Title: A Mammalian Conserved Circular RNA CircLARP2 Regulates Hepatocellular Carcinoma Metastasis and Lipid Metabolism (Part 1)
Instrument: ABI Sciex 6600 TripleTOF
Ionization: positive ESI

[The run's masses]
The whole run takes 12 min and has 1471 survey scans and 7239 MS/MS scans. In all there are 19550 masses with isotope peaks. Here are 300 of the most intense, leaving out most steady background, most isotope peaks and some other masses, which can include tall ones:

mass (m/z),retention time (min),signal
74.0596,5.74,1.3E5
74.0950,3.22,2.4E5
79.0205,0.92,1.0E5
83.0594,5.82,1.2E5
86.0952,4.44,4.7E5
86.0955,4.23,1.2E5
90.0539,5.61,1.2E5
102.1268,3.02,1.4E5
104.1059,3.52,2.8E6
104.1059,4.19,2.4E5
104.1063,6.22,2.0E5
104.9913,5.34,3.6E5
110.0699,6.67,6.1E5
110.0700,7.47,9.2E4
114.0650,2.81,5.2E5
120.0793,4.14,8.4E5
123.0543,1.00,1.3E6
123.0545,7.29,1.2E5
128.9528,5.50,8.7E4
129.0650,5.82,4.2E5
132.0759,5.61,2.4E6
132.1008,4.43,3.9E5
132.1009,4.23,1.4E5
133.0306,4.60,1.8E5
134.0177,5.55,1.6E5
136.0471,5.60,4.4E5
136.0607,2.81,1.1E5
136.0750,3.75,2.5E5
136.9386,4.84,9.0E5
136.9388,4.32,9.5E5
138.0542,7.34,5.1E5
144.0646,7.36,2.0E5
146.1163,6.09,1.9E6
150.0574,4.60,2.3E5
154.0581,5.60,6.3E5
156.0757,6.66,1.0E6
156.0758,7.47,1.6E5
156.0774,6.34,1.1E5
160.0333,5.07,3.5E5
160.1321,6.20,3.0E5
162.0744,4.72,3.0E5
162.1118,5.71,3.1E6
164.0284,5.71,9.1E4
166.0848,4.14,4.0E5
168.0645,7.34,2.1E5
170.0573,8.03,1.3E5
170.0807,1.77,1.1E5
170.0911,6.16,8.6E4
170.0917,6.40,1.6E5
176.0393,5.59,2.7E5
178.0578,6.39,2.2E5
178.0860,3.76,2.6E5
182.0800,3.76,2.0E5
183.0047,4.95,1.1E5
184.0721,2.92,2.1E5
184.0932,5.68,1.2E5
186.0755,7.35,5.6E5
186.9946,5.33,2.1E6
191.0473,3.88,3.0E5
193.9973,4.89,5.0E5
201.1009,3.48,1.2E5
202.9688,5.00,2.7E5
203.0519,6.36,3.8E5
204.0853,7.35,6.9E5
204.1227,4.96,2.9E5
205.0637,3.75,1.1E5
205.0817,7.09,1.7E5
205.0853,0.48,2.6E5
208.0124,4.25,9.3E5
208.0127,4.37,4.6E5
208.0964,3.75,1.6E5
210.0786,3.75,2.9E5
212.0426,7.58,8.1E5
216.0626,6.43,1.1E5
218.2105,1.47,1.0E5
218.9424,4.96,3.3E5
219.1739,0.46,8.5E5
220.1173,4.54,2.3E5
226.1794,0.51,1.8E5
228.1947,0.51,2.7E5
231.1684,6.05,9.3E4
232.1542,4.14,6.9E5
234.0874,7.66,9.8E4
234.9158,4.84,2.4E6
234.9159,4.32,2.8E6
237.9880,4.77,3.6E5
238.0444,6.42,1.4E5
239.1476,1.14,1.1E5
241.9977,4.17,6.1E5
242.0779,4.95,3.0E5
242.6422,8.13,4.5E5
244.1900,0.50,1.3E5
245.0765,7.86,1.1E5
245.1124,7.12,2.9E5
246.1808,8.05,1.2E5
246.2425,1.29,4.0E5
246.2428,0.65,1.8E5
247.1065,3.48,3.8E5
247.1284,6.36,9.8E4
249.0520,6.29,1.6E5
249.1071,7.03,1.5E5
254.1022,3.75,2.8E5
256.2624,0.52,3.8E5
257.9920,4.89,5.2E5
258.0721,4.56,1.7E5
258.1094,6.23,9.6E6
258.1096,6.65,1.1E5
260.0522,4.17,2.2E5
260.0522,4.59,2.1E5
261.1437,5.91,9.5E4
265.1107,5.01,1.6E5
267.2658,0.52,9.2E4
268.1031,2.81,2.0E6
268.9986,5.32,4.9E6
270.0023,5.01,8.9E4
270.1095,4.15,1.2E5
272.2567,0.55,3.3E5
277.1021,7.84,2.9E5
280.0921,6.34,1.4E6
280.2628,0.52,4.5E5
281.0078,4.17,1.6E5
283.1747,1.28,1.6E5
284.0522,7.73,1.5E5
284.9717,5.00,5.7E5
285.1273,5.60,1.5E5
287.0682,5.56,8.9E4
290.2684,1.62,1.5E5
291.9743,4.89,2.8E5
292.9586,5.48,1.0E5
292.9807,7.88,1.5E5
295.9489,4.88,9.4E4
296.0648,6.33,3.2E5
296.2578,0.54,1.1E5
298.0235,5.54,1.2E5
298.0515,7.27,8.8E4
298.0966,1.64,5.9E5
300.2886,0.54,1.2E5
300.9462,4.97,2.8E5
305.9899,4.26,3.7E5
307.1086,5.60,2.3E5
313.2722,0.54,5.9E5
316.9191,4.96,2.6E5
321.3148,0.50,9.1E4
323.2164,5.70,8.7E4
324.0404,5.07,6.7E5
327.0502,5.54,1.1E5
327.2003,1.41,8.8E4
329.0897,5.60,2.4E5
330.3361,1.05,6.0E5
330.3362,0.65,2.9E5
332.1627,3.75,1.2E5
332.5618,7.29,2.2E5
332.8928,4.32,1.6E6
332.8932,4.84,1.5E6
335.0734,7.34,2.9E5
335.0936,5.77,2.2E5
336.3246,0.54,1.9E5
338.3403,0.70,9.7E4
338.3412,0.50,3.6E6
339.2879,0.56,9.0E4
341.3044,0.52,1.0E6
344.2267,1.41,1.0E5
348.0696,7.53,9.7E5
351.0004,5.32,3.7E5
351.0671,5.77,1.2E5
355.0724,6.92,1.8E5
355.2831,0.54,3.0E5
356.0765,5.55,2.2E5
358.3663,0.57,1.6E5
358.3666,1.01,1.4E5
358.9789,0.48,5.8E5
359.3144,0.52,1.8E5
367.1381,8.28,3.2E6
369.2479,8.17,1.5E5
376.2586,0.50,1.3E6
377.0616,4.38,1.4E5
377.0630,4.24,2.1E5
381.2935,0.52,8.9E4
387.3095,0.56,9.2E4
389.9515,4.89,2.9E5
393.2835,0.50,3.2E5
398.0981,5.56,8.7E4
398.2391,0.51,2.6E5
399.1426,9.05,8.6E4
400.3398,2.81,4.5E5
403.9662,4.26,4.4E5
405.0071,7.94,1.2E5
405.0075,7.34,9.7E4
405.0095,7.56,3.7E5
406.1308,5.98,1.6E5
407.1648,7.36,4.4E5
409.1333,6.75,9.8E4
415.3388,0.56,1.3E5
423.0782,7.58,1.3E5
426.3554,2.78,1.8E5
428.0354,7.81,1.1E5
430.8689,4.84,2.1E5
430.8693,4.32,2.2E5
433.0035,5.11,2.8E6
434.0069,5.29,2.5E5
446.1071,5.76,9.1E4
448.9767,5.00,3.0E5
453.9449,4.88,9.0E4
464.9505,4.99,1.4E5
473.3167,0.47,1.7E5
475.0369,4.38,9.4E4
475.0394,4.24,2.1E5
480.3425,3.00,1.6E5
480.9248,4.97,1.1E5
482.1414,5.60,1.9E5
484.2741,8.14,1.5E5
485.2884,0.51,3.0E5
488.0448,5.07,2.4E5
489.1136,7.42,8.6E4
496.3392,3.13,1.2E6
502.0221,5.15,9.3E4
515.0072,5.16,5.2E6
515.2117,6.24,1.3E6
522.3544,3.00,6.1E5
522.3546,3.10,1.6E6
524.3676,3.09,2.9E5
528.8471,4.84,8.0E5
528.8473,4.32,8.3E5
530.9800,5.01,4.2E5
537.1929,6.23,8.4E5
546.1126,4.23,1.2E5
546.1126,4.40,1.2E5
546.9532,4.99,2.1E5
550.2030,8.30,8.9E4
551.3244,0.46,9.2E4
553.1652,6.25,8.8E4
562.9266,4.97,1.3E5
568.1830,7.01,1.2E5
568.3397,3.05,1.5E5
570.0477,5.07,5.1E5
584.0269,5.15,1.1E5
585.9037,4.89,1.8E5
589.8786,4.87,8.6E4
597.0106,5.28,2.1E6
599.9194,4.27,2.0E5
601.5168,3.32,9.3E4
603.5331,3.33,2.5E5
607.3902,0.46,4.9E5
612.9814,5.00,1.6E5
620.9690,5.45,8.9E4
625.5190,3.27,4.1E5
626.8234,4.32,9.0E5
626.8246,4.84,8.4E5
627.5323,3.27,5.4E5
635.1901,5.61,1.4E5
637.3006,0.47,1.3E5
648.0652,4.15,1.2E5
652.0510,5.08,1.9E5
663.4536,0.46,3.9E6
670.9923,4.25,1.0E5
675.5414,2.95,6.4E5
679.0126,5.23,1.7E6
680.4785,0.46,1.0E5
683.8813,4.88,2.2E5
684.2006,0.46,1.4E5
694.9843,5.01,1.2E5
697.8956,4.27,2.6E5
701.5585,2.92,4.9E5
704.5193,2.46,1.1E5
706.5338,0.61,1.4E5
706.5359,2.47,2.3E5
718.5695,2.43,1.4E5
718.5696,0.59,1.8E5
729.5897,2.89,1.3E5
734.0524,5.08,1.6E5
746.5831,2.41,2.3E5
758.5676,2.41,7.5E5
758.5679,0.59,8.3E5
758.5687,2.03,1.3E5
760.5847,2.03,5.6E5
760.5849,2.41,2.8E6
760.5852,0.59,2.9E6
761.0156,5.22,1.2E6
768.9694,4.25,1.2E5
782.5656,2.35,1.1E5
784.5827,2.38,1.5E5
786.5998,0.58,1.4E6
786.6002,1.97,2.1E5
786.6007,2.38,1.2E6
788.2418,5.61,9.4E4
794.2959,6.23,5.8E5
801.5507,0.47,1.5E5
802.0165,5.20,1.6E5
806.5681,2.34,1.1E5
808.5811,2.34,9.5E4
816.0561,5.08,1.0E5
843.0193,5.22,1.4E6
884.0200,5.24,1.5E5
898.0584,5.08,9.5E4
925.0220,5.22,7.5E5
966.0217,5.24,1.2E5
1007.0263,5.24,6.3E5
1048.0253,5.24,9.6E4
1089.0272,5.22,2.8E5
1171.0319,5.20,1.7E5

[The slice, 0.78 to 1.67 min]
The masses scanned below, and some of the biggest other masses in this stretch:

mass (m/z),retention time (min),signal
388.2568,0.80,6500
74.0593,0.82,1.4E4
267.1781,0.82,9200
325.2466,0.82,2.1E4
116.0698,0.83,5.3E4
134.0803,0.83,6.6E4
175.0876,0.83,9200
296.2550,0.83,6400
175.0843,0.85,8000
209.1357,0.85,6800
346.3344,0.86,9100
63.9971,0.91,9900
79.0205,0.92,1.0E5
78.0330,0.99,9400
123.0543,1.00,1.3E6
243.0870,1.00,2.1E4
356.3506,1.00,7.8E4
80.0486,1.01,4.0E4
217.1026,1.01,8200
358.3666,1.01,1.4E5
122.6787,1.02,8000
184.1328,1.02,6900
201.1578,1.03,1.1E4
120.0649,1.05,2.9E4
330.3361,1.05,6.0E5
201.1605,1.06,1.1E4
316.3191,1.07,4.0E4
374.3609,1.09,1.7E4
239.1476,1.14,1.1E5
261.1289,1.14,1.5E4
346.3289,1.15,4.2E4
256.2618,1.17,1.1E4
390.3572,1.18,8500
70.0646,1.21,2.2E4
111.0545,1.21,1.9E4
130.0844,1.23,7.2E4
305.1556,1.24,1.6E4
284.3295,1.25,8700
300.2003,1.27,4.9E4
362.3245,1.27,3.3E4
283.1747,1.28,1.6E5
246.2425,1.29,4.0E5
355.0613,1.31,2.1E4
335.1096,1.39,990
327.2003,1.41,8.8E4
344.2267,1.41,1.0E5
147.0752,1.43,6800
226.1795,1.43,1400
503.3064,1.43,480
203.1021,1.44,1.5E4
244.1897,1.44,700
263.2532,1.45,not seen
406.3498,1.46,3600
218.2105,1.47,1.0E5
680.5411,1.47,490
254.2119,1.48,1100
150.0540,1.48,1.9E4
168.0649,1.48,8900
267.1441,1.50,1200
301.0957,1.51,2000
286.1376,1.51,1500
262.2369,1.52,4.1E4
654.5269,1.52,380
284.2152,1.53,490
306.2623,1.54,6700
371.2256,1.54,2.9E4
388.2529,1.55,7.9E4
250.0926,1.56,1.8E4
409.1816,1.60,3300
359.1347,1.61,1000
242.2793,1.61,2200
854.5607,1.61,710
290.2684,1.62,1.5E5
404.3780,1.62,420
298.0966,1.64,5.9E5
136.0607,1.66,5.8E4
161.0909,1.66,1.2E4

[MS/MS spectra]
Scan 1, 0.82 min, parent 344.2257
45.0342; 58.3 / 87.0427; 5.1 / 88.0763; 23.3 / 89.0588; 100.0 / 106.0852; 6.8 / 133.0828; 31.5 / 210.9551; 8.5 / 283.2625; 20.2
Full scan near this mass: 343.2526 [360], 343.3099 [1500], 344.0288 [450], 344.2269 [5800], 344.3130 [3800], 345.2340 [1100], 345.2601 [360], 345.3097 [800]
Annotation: Ion formula C14H34NO8+; adduct and structure open. Confidence 0.99. Class: Organooxygen compounds.
Peaks: 89.0588 C4H9O2+; 87.0427 C4H7O2+; 45.0342 C2H5O+

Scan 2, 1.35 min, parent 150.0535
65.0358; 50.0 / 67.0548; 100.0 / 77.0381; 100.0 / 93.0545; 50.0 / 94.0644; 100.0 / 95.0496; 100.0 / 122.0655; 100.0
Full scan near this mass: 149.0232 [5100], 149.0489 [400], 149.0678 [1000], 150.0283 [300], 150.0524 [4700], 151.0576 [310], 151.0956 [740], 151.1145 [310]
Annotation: Ion formula C8H8NO2+; adduct and structure open. Confidence 0.99.
Peaks: 95.0496 C6H7O+; 94.0644 C6H8N+; 77.0381 C6H5+; 67.0548 C5H7+

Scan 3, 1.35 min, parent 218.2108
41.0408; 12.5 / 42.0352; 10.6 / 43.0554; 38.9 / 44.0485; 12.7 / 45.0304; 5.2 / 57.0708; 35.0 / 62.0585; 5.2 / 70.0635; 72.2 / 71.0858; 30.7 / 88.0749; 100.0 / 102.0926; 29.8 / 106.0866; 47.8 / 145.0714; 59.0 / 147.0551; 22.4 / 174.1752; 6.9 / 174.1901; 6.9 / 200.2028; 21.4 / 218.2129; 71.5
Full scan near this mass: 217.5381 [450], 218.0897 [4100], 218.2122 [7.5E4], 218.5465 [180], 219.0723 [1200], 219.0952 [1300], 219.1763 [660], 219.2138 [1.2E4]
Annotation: Likely formula C12H27NO2 ([M+H]+, ion C12H28NO2+). Confidence 0.90. Class: Organonitrogen compounds.
Candidates, with the chance of each: 2-[2-hydroxyethyl(octyl)amino]ethanol, CCCCCCCCN(CCO)CCO as [M+H]+, p=0.48; Dodecanoic acid, CCCCCCCCCCCC(=O)O as [M+NH4]+, p=0.07; none of these, p=0.45
Peaks: 218.2129 C12H28NO2+ (precursor); 106.0866 C4H12NO2+; 102.0926 C5H12NO+; 88.0749 C4H10NO+; 71.0858 C5H11+; 57.0708 C4H9+; 44.0485 C2H6N+; 43.0554 C3H7+

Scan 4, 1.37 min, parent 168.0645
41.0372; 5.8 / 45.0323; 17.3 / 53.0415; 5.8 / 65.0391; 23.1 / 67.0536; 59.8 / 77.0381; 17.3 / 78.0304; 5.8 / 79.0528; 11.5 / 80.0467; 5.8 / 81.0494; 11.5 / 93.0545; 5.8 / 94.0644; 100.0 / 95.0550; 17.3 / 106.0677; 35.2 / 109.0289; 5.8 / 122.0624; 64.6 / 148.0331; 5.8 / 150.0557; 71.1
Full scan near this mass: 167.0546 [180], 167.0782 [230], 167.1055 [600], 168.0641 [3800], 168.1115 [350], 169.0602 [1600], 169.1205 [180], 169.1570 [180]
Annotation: Likely formula C8H9NO3 ([M+H]+, ion C8H10NO3+). Confidence 0.99. Class: Pyridines and derivatives.
Candidates for C8H9NO3 [M+H]+, with the chance of each: Pyridoxal, Cc1ncc(CO)c(C=O)c1O, p=0.28; 3-hydroxy-5-(hydroxymethyl)-4-methylpyridine-2-carbaldehyde, Cc1c(CO)cnc(C=O)c1O, p=0.09; 4,6-dimethyl-2-oxo-1H-pyridine-3-carboxylic acid, Cc1cc(C)c(C(=O)O)c(=O)[nH]1, p=0.04; none of these, p=0.59
Peaks: 150.0557 C8H8NO2+; 109.0289 C6H5O2+; 94.0644 C6H8N+; 79.0528 C6H7+; 77.0381 C6H5+; 67.0536 C5H7+; 65.0391 C5H5+; 45.0323 C2H5O+; 41.0372 C3H5+

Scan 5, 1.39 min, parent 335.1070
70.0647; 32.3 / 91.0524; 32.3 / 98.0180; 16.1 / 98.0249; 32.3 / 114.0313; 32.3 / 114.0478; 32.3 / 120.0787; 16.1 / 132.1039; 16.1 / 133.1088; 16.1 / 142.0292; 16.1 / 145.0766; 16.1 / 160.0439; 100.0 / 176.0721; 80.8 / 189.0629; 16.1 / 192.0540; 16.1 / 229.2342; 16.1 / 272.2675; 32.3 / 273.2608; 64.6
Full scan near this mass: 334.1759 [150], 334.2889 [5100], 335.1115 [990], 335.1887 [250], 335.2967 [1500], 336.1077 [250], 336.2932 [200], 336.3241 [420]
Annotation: [M+H]+ of C16H18N2O4S: Penicillin G, CC1(C)SC2C(NC(=O)Cc3ccccc3)C(=O)N2C1C(=O)O, or an isomer much like it.

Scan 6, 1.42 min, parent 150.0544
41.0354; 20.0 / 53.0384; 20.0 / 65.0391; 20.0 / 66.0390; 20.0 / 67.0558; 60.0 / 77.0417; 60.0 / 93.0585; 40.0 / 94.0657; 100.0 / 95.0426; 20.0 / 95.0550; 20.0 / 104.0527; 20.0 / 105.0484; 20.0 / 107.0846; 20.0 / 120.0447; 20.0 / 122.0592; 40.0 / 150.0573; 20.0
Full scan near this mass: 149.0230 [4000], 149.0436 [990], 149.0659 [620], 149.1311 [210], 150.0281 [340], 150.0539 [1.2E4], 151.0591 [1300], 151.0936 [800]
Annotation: Tentatively Pyridoxal, Cc1ncc(CO)c(C=O)c1O or a related isomer (C8H9NO3, [M+H-H2O]+).

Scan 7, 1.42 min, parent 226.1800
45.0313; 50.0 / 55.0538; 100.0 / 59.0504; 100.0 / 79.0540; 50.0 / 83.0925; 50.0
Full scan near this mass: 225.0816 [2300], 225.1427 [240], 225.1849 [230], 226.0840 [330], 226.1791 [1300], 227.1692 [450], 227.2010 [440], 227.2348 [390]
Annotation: Ion formula C13H24NO2+; adduct and structure open. This scan alone may not settle the call. Confidence 0.94.
Peaks: 79.0540 C6H7+; 59.0504 C3H7O+; 55.0538 C4H7+

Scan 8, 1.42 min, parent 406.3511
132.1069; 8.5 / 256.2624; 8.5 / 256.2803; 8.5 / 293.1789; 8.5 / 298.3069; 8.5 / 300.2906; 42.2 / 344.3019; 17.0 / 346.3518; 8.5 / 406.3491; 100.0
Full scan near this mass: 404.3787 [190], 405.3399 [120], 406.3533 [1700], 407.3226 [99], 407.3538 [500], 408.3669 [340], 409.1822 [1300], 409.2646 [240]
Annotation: Ion formula probably C22H48NO5+. This scan alone may not settle the call.

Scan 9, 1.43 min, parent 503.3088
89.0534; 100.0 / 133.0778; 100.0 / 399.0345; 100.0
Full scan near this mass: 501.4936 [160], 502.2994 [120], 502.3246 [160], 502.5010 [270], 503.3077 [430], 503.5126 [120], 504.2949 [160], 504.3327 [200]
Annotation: Ion formula probably C22H47O12+. This scan alone may not settle the call.

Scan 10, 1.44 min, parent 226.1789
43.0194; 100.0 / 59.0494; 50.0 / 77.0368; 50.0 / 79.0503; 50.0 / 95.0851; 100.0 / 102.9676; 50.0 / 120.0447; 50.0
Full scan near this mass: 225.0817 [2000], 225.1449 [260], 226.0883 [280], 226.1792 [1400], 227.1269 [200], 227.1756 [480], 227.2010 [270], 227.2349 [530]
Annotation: Ion formula C13H24NO2+; adduct and structure open. This scan alone may not settle the call. Much of the strong signal is not assigned to this ion.

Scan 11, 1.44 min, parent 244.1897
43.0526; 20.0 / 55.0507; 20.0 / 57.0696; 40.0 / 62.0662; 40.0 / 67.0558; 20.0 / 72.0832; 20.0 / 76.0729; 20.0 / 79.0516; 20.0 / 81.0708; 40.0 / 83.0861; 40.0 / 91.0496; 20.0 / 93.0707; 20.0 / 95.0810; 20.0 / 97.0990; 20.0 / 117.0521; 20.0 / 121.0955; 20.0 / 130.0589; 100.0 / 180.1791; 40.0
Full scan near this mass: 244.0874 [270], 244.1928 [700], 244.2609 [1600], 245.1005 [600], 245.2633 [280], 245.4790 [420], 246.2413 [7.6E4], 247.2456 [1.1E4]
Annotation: Ion formula probably C13H26NO3+. Much of the strong signal is not assigned to this ion.

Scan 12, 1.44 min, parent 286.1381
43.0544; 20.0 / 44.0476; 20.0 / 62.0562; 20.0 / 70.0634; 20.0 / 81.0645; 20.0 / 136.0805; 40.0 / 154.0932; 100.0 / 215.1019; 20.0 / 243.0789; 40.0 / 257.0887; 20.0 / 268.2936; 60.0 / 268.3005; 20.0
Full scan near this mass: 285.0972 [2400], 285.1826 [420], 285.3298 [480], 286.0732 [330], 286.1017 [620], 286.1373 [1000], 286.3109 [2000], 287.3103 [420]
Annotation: Ion formula probably C12H20N3O5+. This spectrum alone may not be enough to confirm it. Much of the strong signal is not assigned to this ion. The spectrum may be mixed.

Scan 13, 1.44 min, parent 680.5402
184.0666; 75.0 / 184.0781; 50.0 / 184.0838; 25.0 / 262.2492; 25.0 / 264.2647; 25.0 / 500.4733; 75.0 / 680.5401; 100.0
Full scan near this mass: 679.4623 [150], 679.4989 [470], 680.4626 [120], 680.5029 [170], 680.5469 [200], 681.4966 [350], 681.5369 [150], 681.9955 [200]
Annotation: Ion formula probably C40H74NO7+. This scan alone may not settle the call. The spectrum may be mixed.

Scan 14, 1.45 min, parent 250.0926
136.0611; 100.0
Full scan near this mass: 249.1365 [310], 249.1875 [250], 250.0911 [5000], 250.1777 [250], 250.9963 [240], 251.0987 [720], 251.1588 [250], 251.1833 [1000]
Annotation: Ion formula C10H12N5O3+; adduct and structure open. Confidence 1.00.
Peaks: 136.0611 C5H6N5+

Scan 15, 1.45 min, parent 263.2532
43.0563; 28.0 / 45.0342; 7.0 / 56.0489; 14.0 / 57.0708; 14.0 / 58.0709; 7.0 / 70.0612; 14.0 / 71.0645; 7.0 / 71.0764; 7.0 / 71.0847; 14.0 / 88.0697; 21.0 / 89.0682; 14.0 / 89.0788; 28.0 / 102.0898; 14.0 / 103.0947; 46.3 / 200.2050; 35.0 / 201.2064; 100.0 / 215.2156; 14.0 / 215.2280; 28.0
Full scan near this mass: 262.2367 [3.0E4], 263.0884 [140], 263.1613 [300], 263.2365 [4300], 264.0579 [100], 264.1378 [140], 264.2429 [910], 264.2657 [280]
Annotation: Small ions: 57.0708 C4H9+, 56.0489 C3H6N+, 45.0342 C2H5O+.

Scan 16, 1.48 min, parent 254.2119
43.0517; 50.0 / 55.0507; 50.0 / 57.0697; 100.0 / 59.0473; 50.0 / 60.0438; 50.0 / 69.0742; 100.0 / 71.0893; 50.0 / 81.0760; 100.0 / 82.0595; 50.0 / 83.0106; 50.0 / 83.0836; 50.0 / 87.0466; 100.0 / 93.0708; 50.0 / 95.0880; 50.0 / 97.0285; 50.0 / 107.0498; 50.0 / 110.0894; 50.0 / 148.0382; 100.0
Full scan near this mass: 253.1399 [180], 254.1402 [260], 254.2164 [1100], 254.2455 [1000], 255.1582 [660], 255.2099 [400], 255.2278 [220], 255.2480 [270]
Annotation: Ion formula probably C15H28NO2+. Much of the strong signal is not assigned to this ion.

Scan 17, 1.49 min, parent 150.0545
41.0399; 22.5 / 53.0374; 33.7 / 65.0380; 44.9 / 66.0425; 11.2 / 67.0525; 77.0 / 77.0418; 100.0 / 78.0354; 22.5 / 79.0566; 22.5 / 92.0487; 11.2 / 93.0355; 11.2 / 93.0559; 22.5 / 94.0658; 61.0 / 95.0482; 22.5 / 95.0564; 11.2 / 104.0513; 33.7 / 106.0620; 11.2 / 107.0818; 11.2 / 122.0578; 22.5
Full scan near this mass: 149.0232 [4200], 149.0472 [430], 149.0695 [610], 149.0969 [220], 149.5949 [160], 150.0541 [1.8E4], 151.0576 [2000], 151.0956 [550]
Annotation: Ion formula C8H8NO2+; adduct and structure open. This scan alone may not settle the call.

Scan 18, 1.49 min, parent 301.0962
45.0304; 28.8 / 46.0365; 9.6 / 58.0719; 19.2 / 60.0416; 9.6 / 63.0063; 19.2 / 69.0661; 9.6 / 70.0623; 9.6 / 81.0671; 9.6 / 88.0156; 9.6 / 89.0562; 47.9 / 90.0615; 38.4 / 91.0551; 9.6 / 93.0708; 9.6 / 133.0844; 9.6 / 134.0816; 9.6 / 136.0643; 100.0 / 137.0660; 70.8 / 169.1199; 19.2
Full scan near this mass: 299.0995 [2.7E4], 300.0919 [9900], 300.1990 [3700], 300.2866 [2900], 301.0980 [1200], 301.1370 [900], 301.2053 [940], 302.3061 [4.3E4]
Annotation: Small ions: 93.0708 C7H9+, 91.0551 C7H7+. The spectrum may be mixed.

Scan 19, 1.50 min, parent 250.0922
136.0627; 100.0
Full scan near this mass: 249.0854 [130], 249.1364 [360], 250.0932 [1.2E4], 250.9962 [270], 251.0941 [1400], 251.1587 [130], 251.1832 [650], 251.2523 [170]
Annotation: Ion formula C10H12N5O3+; adduct and structure open. Confidence 1.00.

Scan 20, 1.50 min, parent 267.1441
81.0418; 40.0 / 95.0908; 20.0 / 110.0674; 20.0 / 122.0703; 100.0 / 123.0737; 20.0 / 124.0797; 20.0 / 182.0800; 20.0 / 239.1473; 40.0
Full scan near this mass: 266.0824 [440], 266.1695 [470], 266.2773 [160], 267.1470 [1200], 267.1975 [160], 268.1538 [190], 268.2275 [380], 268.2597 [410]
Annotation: Ion formula probably C12H19N4O3+. This scan alone may not settle the call.

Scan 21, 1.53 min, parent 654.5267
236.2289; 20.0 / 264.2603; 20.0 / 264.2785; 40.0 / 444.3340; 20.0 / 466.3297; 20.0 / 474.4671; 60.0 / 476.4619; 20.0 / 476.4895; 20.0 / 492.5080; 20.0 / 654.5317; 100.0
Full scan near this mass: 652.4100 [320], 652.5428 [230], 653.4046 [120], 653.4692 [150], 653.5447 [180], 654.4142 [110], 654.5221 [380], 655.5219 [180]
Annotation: Ion formula probably C38H72NO7+. Confidence 0.55.
Peaks: 654.5317 C38H72NO7+ (precursor); 474.4671 C32H60NO+; 444.3340 C24H46NO6+

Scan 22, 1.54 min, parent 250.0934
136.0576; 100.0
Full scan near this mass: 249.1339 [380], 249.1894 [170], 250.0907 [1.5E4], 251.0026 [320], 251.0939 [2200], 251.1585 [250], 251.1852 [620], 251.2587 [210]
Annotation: Likely formula C10H11N5O3 ([M+H]+, ion C10H12N5O3+). This scan alone may not settle the call. Confidence 0.79.
Candidates for C10H11N5O3 [M+H]+, with the chance of each: Nc1ncnc2c1ncn2C1OC(CO)C=C1O, p=0.09; Nc1ncnc2c1ncn2C1C=C(O)C(CO)O1 (in silico), p=0.05; Nc1ncnc2c1ncn2C1OC(CO)C2OC21, p=0.03; none of these, p=0.83

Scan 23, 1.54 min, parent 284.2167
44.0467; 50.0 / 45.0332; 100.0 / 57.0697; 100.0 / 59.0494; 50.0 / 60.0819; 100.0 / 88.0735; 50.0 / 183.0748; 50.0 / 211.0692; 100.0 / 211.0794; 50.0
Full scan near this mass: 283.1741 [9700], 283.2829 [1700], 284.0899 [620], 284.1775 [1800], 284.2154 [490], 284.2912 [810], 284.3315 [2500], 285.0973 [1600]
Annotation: Ion formula probably C14H31NNaO3+. This ion alone may not settle the call. Confidence 0.61. The spectrum may be mixed.
Peaks: 60.0819 C3H10N+; 59.0494 C3H7O+; 57.0697 C4H9+; 45.0332 C2H5O+

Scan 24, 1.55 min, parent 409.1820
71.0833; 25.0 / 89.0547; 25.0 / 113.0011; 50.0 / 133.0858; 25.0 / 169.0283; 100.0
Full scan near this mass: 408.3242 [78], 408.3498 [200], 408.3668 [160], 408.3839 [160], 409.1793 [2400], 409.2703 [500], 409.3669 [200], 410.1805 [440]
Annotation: Candidate ion formulas, none certain: C19H30NaO8+, score 0.18.

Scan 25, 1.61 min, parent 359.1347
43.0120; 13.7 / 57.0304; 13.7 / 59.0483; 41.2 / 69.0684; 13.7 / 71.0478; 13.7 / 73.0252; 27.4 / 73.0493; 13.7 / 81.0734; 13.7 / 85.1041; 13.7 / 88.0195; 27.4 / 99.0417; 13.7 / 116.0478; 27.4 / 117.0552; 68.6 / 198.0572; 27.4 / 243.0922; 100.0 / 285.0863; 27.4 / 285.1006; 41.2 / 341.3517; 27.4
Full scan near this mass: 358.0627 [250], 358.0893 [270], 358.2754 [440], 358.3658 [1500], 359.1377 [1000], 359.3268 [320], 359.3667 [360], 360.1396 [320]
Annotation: Ion formula probably C17H19N4O5+. Confidence 0.55. Class: Pteridines and derivatives. The spectrum may be mixed.
Peaks: 285.0863 C15H13N2O4+; 117.0552 C5H9O3+; 59.0483 C3H7O+

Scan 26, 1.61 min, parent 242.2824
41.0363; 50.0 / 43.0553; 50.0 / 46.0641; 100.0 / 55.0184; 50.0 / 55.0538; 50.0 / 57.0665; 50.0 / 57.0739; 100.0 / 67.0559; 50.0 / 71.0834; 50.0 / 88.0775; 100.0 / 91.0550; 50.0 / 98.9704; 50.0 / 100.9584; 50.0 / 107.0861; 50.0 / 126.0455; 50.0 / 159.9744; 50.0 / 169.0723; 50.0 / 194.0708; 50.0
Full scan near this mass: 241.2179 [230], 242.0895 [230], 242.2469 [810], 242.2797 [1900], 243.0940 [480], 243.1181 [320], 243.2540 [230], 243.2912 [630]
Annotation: Ion formula C16H36N+; adduct and structure open. This scan alone may not settle the call.

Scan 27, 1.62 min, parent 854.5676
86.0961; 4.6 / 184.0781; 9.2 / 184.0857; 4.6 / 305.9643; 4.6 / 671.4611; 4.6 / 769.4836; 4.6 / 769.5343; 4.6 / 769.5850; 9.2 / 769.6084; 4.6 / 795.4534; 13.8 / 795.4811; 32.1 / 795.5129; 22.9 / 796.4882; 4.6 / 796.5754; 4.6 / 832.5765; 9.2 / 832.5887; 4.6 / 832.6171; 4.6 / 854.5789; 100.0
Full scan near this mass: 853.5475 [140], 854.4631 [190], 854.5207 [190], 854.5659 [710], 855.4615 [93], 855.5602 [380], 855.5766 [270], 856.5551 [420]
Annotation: Ion formula probably C48H82NNaO8P+. This ion alone may not settle the call.

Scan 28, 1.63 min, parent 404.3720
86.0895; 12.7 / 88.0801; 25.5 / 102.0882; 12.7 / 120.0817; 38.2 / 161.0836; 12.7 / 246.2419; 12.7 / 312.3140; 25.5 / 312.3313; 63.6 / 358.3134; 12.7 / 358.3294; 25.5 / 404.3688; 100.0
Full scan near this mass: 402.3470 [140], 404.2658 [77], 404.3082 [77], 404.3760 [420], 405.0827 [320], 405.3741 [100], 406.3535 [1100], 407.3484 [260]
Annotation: Neutral losses: C2H6O to 358.3294. Small ions: 120.0817 C8H10N+. Possible markers: 120.0817 (phenylalanine immonium).

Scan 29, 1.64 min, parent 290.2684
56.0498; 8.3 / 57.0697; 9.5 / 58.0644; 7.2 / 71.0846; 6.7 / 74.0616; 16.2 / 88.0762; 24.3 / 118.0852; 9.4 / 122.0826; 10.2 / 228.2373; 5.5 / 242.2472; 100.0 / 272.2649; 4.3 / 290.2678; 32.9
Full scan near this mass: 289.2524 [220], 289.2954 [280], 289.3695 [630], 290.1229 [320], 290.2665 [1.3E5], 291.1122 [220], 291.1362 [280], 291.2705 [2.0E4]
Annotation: Tentatively N,N-bis(2-hydroxyethyl)dodecan-1-amine oxide, CCCCCCCCCCCC[N+]([O-])(CCO)CCO or a related isomer (C16H35NO3, [M+H]+). Confidence 0.51.
Candidates for C16H35NO3 [M+H]+, with the chance of each: N,N-bis(2-hydroxyethyl)dodecan-1-amine oxide, CCCCCCCCCCCC[N+]([O-])(CCO)CCO, p=0.41; none of these, p=0.59
Peaks: 290.2678 C16H36NO3+ (precursor); 242.2472 C15H32NO+; 118.0852 C5H12NO2+; 88.0762 C4H10NO+; 71.0846 C5H11+; 58.0644 C3H8N+; 57.0697 C4H9+; 56.0498 C3H6N+

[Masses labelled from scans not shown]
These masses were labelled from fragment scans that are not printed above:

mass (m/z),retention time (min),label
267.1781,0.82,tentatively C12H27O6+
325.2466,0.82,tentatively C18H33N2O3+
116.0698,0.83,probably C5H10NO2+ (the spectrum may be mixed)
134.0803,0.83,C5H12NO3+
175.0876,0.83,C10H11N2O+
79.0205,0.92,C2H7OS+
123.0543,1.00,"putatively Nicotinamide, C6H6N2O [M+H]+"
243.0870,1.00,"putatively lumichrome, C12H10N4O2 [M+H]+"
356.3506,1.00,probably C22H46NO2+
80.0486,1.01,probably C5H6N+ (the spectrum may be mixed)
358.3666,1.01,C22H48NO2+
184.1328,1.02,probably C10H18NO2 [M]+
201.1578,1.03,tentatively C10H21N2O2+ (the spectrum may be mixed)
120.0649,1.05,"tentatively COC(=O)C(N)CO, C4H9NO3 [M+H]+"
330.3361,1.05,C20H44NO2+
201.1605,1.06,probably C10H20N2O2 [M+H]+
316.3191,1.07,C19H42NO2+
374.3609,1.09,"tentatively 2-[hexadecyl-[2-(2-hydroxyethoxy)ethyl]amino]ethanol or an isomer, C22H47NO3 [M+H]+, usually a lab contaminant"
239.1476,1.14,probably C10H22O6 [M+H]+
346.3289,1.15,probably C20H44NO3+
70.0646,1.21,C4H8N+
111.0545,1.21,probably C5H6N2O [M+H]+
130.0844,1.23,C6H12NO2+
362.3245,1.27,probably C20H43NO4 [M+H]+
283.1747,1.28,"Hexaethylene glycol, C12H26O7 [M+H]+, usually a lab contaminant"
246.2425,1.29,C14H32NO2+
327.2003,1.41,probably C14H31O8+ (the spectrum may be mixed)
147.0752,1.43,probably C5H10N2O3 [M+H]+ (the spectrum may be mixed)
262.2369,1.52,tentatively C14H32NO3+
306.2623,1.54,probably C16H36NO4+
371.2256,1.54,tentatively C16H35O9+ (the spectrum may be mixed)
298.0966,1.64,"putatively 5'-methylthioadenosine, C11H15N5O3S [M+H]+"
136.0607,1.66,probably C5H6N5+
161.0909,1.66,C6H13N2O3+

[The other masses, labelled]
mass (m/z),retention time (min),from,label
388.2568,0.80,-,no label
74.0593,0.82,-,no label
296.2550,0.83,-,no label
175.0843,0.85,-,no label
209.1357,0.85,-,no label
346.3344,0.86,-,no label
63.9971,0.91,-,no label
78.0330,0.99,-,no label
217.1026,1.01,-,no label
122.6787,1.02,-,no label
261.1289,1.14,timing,probably [M+Na]+ of the molecule that gives 239.1476 (C10H22O6)
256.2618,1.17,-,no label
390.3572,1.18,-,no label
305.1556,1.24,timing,"probably [M+Na]+ of the molecule that gives 283.1747 (Hexaethylene glycol), usually a lab contaminant"
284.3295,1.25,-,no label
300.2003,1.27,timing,"probably [M+NH4]+ of the molecule that gives 283.1747 (Hexaethylene glycol), usually a lab contaminant"
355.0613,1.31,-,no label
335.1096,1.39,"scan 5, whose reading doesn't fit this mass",no label
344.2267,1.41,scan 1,"C14H34NO8+, in a PEG-type series, so probably a contaminant"
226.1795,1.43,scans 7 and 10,probably C13H24NO2+
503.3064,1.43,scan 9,tentatively C22H47O12+
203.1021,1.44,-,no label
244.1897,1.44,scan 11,tentatively C13H26NO3+ (the spectrum may be mixed)
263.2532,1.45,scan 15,no label
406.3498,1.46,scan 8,tentatively C22H48NO5+
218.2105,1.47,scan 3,probably C12H27NO2 [M+H]+
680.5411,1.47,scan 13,tentatively C40H74NO7+ (the spectrum may be mixed)
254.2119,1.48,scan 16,tentatively C15H28NO2+ (the spectrum may be mixed)
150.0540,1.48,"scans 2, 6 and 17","tentatively Pyridoxal or an isomer, C8H9NO3 [M+H-H2O]+"
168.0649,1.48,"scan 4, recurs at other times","probably C8H9NO3 [M+H]+ (perhaps background, or a peak's tail)"
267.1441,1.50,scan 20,tentatively C12H19N4O3+
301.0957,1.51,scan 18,no label
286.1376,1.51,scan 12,tentatively C12H20N3O5+ (the spectrum may be mixed)
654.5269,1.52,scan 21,tentatively C38H72NO7+
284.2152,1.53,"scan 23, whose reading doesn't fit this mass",no label
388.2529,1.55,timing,probably [M+NH4]+ of the molecule that gives 371.2256 (tentatively C16H34O9)
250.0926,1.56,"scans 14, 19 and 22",probably C10H11N5O3 [M+H]+
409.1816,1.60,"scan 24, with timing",probably [M+K]+ of the molecule that gives 371.2256 (tentatively C16H34O9)
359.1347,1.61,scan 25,tentatively C17H19N4O5+ (the spectrum may be mixed)
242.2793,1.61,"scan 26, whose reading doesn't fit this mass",no label
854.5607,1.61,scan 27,tentatively C48H82NNaO8P+
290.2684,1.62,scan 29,"tentatively N,N-bis(2-hydroxyethyl)dodecan-1-amine oxide or an isomer, C16H35NO3 [M+H]+, usually a lab contaminant"
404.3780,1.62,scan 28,no label

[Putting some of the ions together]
- At 1.14 min, 2 masses probably come from one molecule, C10H22O6: 239.1476 [M+H]+ and 261.1289 [M+Na]+.
- At 1.28 min, 3 masses probably come from one molecule, Hexaethylene glycol (C12H26O7), usually a lab contaminant: 283.1747 [M+H]+, 305.1556 [M+Na]+ and 300.2003 [M+NH4]+.
- At 1.54 min, 3 masses probably come from one molecule, C16H34O9: 371.2256 [M+H]+, 388.2529 [M+NH4]+ and 409.1816 [M+K]+.